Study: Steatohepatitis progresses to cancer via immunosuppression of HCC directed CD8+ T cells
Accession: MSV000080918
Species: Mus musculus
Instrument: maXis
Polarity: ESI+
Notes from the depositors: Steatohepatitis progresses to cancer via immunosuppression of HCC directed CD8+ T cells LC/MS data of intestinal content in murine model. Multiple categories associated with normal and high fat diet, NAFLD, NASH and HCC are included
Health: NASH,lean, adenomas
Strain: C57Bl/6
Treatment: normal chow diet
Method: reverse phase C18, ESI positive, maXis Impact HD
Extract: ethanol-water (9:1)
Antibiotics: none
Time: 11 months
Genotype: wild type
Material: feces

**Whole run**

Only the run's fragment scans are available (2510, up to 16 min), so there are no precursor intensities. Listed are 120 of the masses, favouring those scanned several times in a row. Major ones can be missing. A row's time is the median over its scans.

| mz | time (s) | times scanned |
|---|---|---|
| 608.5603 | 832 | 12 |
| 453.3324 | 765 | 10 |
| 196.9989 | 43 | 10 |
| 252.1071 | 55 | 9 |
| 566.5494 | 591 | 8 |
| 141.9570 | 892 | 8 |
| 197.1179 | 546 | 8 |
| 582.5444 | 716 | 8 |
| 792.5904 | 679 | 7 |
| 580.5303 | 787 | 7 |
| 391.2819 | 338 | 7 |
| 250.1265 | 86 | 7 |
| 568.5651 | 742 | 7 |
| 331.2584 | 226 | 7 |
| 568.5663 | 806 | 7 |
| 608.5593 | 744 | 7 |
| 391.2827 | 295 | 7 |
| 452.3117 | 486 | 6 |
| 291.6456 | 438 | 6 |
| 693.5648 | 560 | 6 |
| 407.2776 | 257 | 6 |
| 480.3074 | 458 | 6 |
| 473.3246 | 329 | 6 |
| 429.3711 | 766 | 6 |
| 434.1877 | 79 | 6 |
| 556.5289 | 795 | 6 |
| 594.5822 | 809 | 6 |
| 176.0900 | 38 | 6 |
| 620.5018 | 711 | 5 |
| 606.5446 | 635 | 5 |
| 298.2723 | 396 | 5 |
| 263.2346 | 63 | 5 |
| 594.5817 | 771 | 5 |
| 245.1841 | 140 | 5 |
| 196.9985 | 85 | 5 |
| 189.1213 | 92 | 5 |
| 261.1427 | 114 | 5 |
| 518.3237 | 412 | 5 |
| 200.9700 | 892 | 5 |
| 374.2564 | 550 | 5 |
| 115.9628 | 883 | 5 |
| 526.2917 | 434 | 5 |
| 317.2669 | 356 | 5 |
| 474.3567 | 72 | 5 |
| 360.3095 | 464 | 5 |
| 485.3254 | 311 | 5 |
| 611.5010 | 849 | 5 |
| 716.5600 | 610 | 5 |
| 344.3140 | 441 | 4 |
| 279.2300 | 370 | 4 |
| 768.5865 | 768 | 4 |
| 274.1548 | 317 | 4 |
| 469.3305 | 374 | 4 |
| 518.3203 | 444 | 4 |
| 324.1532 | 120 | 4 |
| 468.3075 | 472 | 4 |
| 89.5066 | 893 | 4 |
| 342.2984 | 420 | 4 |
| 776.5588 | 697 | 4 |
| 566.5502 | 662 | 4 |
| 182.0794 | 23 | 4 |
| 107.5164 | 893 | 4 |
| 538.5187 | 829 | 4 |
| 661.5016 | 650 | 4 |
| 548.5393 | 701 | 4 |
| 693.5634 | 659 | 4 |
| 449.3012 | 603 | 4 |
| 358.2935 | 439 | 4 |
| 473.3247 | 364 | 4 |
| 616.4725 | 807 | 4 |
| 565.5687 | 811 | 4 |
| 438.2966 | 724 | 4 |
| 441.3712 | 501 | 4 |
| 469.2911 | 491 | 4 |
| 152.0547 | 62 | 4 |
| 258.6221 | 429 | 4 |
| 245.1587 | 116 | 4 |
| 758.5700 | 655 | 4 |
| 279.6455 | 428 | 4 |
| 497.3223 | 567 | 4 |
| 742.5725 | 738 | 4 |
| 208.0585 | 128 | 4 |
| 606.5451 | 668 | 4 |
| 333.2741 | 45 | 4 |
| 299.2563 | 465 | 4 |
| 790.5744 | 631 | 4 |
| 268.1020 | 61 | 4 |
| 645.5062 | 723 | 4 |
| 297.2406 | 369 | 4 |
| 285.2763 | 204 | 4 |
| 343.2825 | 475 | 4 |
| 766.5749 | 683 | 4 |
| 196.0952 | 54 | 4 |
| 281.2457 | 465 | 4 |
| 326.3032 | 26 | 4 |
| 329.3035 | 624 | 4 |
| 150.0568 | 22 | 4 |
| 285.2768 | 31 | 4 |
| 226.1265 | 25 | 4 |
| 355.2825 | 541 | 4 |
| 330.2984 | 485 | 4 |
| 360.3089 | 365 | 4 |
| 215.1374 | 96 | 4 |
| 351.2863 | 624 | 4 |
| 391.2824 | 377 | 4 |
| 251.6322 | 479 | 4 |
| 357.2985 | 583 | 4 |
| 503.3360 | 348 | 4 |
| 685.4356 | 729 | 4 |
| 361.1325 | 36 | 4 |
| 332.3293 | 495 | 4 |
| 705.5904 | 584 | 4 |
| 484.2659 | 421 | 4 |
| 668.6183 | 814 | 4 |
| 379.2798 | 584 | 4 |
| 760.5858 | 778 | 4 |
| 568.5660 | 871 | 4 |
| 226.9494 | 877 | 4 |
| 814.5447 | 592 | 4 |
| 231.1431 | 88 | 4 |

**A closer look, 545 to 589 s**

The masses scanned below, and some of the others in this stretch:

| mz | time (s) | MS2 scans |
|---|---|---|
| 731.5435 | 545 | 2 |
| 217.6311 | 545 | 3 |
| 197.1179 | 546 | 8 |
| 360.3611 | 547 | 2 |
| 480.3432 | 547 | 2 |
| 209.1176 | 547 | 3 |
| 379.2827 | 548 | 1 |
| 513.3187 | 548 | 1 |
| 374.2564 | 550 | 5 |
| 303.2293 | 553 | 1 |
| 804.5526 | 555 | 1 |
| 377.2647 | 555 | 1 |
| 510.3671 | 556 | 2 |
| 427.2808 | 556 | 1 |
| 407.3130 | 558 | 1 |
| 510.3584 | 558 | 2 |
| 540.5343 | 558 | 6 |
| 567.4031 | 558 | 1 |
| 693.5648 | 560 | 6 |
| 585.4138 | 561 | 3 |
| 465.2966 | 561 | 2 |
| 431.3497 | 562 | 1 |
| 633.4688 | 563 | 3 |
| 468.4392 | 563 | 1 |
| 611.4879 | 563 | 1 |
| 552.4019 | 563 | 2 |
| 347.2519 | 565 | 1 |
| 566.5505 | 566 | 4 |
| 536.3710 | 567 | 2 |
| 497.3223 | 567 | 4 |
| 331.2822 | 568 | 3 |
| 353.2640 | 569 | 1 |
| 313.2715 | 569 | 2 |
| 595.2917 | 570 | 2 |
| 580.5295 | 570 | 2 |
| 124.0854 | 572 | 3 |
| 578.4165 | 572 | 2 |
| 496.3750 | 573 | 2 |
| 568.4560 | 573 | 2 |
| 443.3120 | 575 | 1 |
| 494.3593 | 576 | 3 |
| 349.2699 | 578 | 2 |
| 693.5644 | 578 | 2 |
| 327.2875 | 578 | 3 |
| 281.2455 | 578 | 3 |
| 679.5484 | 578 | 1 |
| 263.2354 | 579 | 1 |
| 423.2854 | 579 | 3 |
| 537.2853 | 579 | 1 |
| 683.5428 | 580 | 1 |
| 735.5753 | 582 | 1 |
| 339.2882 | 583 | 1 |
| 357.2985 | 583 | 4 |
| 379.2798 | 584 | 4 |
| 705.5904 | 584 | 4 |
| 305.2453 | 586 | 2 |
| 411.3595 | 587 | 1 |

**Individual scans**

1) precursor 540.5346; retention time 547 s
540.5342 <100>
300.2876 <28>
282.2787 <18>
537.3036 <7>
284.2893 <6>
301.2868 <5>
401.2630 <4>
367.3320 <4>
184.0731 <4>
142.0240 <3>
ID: Ion formula probably C34H70NO3+. A better scan would help confirm this. (p = 0.77).
Annotated peaks:
540.5342 = C34H70NO3+ (precursor)
300.2876 = C18H38NO2+
282.2787 = C18H36NO+

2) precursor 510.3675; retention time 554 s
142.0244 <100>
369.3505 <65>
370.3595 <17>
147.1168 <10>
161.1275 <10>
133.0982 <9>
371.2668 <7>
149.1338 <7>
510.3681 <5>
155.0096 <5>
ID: Likely CC(C)CCCC(C)C1CCC2C3CC=C4CC(OP(=O)(O)OCCN)CCC4(C)C3CCC12C or a close isomer (C29H52NO4P, [M+H]+). (p = 0.74).
Candidates for C29H52NO4P [M+H]+, with the chance of each:
CC(C)CCCC(C)C1CCC2C3CC=C4CC(OP(=O)(O)OCCN)CCC4(C)C3CCC12C: 0.34
something else: 0.66
Annotated peaks:
510.3681 = C29H53NO4P+ (precursor)
371.2668 = C21H40O3P+
369.3505 = C27H45+
147.1168 = C11H15+
142.0244 = C2H9NO4P+

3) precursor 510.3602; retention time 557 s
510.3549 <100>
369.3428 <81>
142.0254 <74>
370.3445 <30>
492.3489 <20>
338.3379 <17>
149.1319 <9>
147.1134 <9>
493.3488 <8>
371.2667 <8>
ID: Losses from the precursor: H2O to 492.3489, C2H8NO4P to 369.3428. Low-mass fragments fit 149.1319 C11H17+. No formula scored well. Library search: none.

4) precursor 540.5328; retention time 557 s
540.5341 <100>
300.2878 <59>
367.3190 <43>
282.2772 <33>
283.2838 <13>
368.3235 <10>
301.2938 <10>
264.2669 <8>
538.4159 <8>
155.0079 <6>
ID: Ion formula probably C34H70NO3+. (p = 0.57).
Annotated peaks:
540.5341 = C34H70NO3+ (precursor)
300.2878 = C18H38NO2+
282.2772 = C18H36NO+
264.2669 = C18H34N+

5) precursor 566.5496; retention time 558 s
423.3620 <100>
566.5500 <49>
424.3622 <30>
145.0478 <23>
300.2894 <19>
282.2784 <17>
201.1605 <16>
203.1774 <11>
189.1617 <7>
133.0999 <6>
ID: Ion formula probably C36H72NO3+. A better scan would help confirm this. Some main peaks are unassigned, so the spectrum may be mixed.

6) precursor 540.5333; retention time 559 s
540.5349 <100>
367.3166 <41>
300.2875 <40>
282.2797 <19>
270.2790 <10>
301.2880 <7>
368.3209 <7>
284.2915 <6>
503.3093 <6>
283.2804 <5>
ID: Ion formula probably C34H70NO3+. A better scan would help confirm this.

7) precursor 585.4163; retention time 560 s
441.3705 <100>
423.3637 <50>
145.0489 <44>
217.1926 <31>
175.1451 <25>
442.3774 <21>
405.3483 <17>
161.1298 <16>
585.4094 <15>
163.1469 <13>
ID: Ion formula probably C36H57O6+. (p = 0.86).
Annotated peaks:
585.4094 = C36H57O6+ (precursor)
441.3705 = C30H49O2+
405.3483 = C30H45+
217.1926 = C16H25+
175.1451 = C13H19+
163.1469 = C12H19+
161.1298 = C12H17+
145.0489 = C6H9O4+

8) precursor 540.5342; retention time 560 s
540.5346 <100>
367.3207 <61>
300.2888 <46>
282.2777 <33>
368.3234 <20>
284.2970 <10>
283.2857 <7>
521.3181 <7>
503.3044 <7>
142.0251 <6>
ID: Ion formula probably C34H70NO3+. A better scan would help confirm this.

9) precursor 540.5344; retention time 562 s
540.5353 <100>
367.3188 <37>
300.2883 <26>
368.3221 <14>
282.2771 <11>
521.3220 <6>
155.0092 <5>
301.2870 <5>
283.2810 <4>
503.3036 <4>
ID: Ion formula probably C34H70NO3+. A better scan would help confirm this.

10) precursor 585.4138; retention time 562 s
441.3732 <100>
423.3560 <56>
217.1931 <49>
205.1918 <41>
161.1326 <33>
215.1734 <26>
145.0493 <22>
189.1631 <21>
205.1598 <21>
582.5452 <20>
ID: Ion formula probably C36H57O6+. (p = 0.75).
Annotated peaks:
441.3732 = C30H49O2+
423.3560 = C30H47O+
217.1931 = C16H25+
205.1918 = C15H25+
189.1631 = C14H21+
161.1326 = C12H17+
145.0493 = C6H9O4+

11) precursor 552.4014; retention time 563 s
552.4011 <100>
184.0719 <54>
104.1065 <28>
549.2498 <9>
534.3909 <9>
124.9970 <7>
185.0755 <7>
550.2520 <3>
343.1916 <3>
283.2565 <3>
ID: [M+H]+ of LPC 20:0, C28H58NO7P (rule-based lipid annotation). Branching and the place of the chain on the backbone are not determined.
Annotated peaks:
552.4011 = C28H59NO7P+ (precursor)
534.3909 = C28H57NO6P+ (loss of H2O)
184.0719 = C5H15NO4P+
104.1065 = C5H14NO+

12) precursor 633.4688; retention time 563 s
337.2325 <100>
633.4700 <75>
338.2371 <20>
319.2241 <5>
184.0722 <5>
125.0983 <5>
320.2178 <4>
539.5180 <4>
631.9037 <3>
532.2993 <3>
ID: Ion formula probably C36H66NaO7+. (p = 0.71).
Candidates for C36H66O7 [M+Na]+, with the chance of each:
CCCCCC=CCC(O)C(O)CCCCCCCC(=O)OC(CCCCCCCC(=O)O)C(O)CC=CCCCCC (in silico): 0.06
CCCCCC=CCC(O)C(O)CCCCCCCC(=O)OC(CC=CCCCCC)C(O)CCCCCCCC(=O)O (in silico): 0.03
CCCCCCC(O)CC=CCCCCCCC(O)C(=O)OC(CCCCCCC=CCC(O)CCCCCC)C(=O)O (in silico): 0.03
something else: 0.88

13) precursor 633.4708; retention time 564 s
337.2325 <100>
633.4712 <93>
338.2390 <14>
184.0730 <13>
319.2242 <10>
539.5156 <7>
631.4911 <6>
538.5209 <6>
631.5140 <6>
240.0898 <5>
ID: Ion formula probably C36H66NaO7+. A better scan would help confirm this. (p = 0.69)

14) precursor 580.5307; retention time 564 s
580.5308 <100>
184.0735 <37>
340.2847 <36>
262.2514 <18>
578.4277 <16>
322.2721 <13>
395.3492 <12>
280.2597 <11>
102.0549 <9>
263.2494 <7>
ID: Ranked ion formulas (unconfirmed): C36H70NO4+ 0.87. Top candidate: [M+H]+ of C36H69NO4. Assuming C36H70NO4+: fragments: 395.3492 C25H47O3+, 340.2847 C20H38NO3+, 322.2721 C20H36NO2+, 280.2597 C18H34NO+, 262.2514 C18H32N+, 102.0549 C4H8NO2+. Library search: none.

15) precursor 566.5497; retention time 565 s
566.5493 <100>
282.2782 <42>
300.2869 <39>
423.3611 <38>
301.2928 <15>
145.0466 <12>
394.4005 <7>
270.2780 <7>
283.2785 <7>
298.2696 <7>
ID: Ion formula probably C36H72NO3+. (p = 0.60).
Candidates for C36H71NO3 [M+H]+, with the chance of each:
CCCCCCCCCCCCCCCCCC(=O)NCCCCCCCCCCCCCCCCCC(=O)O: 0.10
something else: 0.90
Annotated peaks:
566.5493 = C36H72NO3+ (precursor)
394.4005 = C26H52NO+
300.2869 = C18H38NO2+
298.2696 = C18H36NO2+
282.2782 = C18H36NO+
270.2780 = C17H36NO+

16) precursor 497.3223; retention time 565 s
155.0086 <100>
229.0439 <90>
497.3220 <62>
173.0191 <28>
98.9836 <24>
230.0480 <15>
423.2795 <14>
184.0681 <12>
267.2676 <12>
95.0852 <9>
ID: Probably LPG O-18:1, C24H49O8P, as [M+H]+. (p = 0.86).
Annotated peaks:
497.3220 = C24H50O8P+ (precursor)
423.2795 = C21H44O6P+ (loss of C3H6O2)
267.2676 = C18H35O+
229.0439 = C6H14O7P+
173.0191 = C3H10O6P+
155.0086 = C3H8O5P+
98.9836 = H4O4P+
95.0852 = C7H11+

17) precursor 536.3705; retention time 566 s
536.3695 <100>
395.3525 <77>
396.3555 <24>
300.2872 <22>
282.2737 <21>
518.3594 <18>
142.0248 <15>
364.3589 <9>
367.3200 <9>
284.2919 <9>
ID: LPE 22:1, C27H54NO7P, [M+H]+; lysophosphatidylethanolamine by its class-specific fragments.
Annotated peaks:
536.3695 = C27H55NO7P+ (precursor)
518.3594 = C27H53NO6P+ (loss of H2O)
395.3525 = C25H47O3+
300.2872 = C18H38NO2+
284.2919 = C18H38NO+
142.0248 = C2H9NO4P+

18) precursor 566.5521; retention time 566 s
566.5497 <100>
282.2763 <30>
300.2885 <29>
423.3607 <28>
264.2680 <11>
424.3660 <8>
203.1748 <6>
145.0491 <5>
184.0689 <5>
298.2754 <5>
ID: Tentatively the lipid Cer 36:1;O2 (C36H71NO3, [M+H]+). (p = 0.58).
Annotated peaks:
566.5497 = C36H72NO3+ (precursor)
300.2885 = C18H38NO2+
282.2763 = C18H36NO+
264.2680 = C18H34N+

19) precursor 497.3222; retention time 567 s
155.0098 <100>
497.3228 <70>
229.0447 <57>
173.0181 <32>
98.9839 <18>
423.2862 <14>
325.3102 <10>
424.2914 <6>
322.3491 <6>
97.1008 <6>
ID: Probably LPG O-18:1, C24H49O8P, as [M+H]+. (p = 0.88).
Annotated peaks:
497.3228 = C24H50O8P+ (precursor)
423.2862 = C21H44O6P+ (loss of C3H6O2)
325.3102 = C21H41O2+
229.0447 = C6H14O7P+
173.0181 = C3H10O6P+
98.9839 = H4O4P+
97.1008 = C7H13+

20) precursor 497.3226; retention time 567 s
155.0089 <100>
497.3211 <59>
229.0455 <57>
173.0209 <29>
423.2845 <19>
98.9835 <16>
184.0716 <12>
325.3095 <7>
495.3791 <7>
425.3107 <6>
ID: Probably LPG O-18:1, C24H49O8P, as [M+H]+. (p = 0.87).
Annotated peaks:
497.3211 = C24H50O8P+ (precursor)
423.2845 = C21H44O6P+ (loss of C3H6O2)
325.3095 = C21H41O2+
155.0089 = C3H8O5P+
98.9835 = H4O4P+

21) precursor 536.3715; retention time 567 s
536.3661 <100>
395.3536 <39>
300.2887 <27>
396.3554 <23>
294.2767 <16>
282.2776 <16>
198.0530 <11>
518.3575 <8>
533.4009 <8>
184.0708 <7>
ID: The ion is C27H55NO7P+. (p = 0.94). Class: Glycerophospholipids. A better scan would help confirm this.
Annotated peaks:
536.3661 = C27H55NO7P+ (precursor)
518.3575 = C27H53NO6P+ (loss of H2O)
300.2887 = C18H38NO2+
294.2767 = C19H36NO+
282.2776 = C18H36NO+
184.0708 = C5H15NO4P+

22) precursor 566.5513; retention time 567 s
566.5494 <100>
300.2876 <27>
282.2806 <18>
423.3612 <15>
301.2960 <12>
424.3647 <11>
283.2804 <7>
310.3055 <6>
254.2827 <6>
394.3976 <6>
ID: Ion formula probably C36H72NO3+. A better scan would help confirm this.

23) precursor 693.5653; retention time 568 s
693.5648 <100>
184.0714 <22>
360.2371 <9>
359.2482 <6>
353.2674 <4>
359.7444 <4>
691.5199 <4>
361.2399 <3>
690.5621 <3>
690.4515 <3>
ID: No formula scored well. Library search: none.

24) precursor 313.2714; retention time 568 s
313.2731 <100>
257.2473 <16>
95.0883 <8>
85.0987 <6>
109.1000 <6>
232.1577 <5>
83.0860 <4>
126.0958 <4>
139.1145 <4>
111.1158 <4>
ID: The ion is C19H37O3+.

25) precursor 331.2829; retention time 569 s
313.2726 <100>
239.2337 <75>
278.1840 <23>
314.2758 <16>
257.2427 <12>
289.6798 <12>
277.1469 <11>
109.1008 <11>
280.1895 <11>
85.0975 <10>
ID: C19H39O4+; most likely C19H38O4 as [M+H]+. No structure assigned. (p = 0.83).
Annotated peaks:
313.2726 = C19H37O3+ (loss of H2O)
257.2427 = C16H33O2+ (loss of C3H6O2)
239.2337 = C16H31O+ (loss of C3H8O3)
109.1008 = C8H13+

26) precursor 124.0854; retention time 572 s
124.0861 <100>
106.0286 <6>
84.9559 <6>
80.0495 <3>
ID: Ion formula probably C6H10N3+. A better scan would help confirm this.

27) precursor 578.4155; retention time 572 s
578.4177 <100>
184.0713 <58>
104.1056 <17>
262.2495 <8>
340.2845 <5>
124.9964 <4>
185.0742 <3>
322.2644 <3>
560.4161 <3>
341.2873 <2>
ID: lysophosphatidylcholine; LPC 22:1; C30H60NO7P; [M+H]+. Double-bond position and branching are not determined.
Annotated peaks:
578.4177 = C30H61NO7P+ (precursor)
340.2845 = C20H38NO3+
262.2495 = C18H32N+
184.0713 = C5H15NO4P+
104.1056 = C5H14NO+

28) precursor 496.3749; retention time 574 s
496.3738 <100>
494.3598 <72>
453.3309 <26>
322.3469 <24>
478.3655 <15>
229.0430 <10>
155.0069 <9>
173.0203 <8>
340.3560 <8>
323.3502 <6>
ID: The ion is C25H55NO6P+.

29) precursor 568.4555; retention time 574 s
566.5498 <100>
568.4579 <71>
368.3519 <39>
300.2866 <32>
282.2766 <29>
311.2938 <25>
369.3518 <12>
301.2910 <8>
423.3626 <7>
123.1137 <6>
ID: C33H62NO6+; most likely C33H61NO6 as [M+H]+. No structure assigned. A better scan would help confirm this. (p = 0.79).
Candidates for C33H61NO6 [M+H]+, with the chance of each:
CCCCCCCCCCCCCCCCCC(=O)OCCN1C(C)(C)CC(OC(=O)CCC(=O)O)CC1(C)C (in silico): 0.15
something else: 0.85
Annotated peaks:
568.4579 = C33H62NO6+ (precursor)
423.3626 = C30H47O+
368.3519 = C23H46NO2+
311.2938 = C20H39O2+
300.2866 = C18H38NO2+
282.2766 = C18H36NO+

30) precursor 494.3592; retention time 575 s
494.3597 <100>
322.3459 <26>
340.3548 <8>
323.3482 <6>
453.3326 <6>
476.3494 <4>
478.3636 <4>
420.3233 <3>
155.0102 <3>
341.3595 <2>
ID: Level 3: C25H52NO6P | [M+H]+ | LPE O-20:1 or isomer.
Annotated peaks:
494.3597 = C25H53NO6P+ (precursor)
476.3494 = C25H51NO5P+ (loss of H2O)
420.3233 = C22H47NO4P+ (loss of C3H6O2)
340.3548 = C22H46NO+
322.3459 = C22H44N+

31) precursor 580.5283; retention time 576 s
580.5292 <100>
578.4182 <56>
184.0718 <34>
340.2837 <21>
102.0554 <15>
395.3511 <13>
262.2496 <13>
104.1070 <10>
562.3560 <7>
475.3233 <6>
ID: Low-mass fragments fit 104.1070 C5H14NO+, 102.0554 C4H8NO2+. Often a marker: 104.1070 (choline); isomers are possible. No formula scored well. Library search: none.

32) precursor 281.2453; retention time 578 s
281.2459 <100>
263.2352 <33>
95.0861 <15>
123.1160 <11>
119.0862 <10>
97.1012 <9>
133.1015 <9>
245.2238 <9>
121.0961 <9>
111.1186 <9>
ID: The ion is C18H33O2+.

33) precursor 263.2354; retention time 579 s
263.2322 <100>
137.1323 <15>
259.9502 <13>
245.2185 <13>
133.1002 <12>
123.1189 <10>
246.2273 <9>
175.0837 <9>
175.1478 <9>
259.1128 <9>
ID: The ion is C18H31O+. A better scan would help confirm this.

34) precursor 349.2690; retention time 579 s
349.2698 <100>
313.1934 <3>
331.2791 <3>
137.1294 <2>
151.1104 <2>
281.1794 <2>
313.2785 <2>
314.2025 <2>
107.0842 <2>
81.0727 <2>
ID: The ion is C20H38NaO3+. Another ion of the same compound would help confirm this.

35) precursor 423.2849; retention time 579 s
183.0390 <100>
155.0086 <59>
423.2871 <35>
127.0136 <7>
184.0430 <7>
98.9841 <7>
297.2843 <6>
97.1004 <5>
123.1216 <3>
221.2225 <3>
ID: C21H44O6P+; most likely C21H43O6P as [M+H]+. No structure assigned. A better scan would help confirm this. (p = 0.72).
Annotated peaks:
423.2871 = C21H44O6P+ (precursor)
183.0390 = C5H12O5P+
155.0086 = C3H8O5P+
127.0136 = C2H8O4P+
98.9841 = H4O4P+
97.1004 = C7H13+

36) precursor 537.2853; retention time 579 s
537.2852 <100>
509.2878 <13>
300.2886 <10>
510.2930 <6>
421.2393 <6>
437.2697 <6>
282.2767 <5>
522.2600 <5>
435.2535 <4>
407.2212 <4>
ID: C33H37N4O3+; most likely C33H36N4O3 as [M+H]+. No structure assigned. (p = 0.78).
Annotated peaks:
537.2852 = C33H37N4O3+ (precursor)
509.2878 = C32H37N4O2+ (loss of CO)
437.2697 = C29H33N4+
435.2535 = C29H31N4+
421.2393 = C28H29N4+
407.2212 = C27H27N4+

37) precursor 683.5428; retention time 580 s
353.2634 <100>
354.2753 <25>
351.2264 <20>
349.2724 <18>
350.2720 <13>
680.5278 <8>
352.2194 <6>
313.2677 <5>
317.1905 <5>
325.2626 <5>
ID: Ion formula probably C38H76NaO8+. A better scan would help confirm this. (p = 0.88).
Annotated peaks:
349.2724 = C22H37O3+

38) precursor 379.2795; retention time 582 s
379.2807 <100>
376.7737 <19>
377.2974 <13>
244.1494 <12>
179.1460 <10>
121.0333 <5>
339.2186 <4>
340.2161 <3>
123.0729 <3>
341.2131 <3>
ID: Ion formula probably C21H40NaO4+. A better scan would help confirm this.

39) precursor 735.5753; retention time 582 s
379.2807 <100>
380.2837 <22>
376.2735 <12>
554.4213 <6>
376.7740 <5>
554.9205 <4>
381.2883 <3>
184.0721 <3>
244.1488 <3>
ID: The ion is C42H80NaO8+. (p = 0.95)

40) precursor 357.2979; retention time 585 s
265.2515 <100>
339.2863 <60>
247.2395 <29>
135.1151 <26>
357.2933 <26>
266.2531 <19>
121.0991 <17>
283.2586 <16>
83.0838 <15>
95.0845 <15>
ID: C21H40O4, [M+H]+: MG 18:1 or an isomer (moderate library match). The chain is known only by its carbons and double bonds.
Annotated peaks:
357.2933 = C21H41O4+ (precursor)
339.2863 = C21H39O3+ (loss of H2O)
283.2586 = C18H35O2+ (loss of C3H6O2)
265.2515 = C18H33O+ (loss of C3H8O3)
247.2395 = C18H31+
135.1151 = C10H15+
121.0991 = C9H13+
95.0845 = C7H11+
83.0838 = C6H11+

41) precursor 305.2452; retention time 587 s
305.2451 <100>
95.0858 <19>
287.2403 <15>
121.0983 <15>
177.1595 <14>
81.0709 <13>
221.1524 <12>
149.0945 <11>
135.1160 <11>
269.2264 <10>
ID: The ion is C20H33O2+.

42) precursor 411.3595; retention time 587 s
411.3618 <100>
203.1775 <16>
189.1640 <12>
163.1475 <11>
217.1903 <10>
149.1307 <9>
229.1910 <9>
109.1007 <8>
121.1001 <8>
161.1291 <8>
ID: C29H47O+; most likely C29H46O as [M+H]+. No structure assigned. (p = 0.81).
Candidates for C29H46O [M+H]+, with the chance of each:
CC1(C)CCC2CCC3(C)C(=CCC4C5(C)CCC(=O)C(C)(C)C5CCC43C)C2C1: 0.29
CC1CCC2(C)CCC3(C)C(=CCC4C5(C)CCC(=O)C(C)C5CCC43C)C2C1C: 0.03
something else: 0.68
Annotated peaks:
411.3618 = C29H47O+ (precursor)
229.1910 = C17H25+
203.1775 = C15H23+
189.1640 = C14H21+
163.1475 = C12H19+
149.1307 = C11H17+
121.1001 = C9H13+
109.1007 = C8H13+

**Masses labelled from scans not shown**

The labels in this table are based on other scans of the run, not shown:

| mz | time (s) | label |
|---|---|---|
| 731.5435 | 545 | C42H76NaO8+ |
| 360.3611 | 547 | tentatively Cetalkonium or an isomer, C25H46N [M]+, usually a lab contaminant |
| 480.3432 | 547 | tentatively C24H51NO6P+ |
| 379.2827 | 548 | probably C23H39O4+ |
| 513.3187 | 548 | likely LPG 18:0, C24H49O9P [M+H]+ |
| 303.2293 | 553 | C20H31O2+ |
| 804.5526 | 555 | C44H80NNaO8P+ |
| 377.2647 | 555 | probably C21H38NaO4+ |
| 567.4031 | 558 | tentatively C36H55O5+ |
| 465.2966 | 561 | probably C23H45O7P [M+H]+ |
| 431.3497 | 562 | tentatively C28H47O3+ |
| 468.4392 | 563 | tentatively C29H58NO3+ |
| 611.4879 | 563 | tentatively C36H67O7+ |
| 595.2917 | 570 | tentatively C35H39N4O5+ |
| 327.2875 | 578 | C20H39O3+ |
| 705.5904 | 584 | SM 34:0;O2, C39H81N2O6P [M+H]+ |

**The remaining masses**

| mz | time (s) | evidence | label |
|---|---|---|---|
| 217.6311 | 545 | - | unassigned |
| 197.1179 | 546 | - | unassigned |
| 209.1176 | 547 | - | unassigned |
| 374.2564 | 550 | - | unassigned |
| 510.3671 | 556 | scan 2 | likely CC(C)CCCC(C)C1CCC2C3CC=C4CC(OP(=O)(O)OCCN)CCC4(C)C3CCC12C or an isomer, C29H52NO4P [M+H]+ |
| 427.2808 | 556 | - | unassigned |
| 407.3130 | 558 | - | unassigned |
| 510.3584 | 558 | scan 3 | unassigned |
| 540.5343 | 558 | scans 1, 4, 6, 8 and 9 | tentatively C34H70NO3+ |
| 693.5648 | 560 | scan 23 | unassigned |
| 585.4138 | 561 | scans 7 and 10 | tentatively C36H57O6+ |
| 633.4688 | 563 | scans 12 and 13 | tentatively C36H66NaO7+ |
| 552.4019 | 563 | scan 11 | LPC 20:0, C28H58NO7P [M+H]+ |
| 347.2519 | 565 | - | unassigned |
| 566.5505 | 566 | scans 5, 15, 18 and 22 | tentatively Cer 36:1;O2, C36H71NO3 [M+H]+ |
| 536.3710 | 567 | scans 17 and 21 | LPE 22:1, C27H54NO7P [M+H]+ |
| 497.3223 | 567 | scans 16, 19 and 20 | likely LPG O-18:1, C24H49O8P [M+H]+ |
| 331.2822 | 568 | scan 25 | probably C19H38O4 [M+H]+ |
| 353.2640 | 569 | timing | probably [M+Na]+ of the molecule that gives 331.2822 (C19H38O4) |
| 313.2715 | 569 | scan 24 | probably C19H37O3+ |
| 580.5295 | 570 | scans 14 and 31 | unassigned |
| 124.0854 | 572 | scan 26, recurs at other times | tentatively C6H10N3+ (perhaps background, or a peak's tail) |
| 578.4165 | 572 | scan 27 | LPC 22:1, C30H60NO7P [M+H]+ |
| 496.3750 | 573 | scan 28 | probably C25H55NO6P+ |
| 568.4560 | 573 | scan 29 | probably C33H61NO6 [M+H]+ |
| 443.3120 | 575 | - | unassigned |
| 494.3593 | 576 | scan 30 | tentatively LPE O-20:1 or an isomer, C25H52NO6P [M+H]+ |
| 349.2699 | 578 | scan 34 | probably C20H38NaO3+ |
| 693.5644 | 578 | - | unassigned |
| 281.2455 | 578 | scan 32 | probably C18H33O2+ |
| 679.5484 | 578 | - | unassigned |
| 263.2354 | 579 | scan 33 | probably C18H31O+ |
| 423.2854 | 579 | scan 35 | probably C21H43O6P [M+H]+ |
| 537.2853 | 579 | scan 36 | probably C33H36N4O3 [M+H]+ |
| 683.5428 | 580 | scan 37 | tentatively C38H76NaO8+ |
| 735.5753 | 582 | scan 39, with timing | probably [2M+Na]+ of the molecule that gives 357.2985 (tentatively MG 18:1 or an isomer) |
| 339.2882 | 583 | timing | probably [M+H-H2O]+ of the molecule that gives 357.2985 (tentatively MG 18:1 or an isomer) |
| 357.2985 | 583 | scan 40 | tentatively MG 18:1 or an isomer, C21H40O4 [M+H]+ |
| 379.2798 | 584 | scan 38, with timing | probably [M+Na]+ of the molecule that gives 357.2985 (tentatively MG 18:1 or an isomer) |
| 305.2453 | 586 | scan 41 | probably C20H33O2+ |
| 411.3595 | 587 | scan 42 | probably C29H46O [M+H]+ |

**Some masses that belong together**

- At 568 s, 2 masses probably come from one molecule, C19H38O4: 331.2822 [M+H]+ and 353.2640 [M+Na]+.
- At 583 s, 4 masses probably come from one molecule, tentatively MG 18:1 or an isomer (C21H40O4): 357.2985 [M+H]+, 379.2798 [M+Na]+, 339.2882 [M+H-H2O]+ and 735.5753 [2M+Na]+.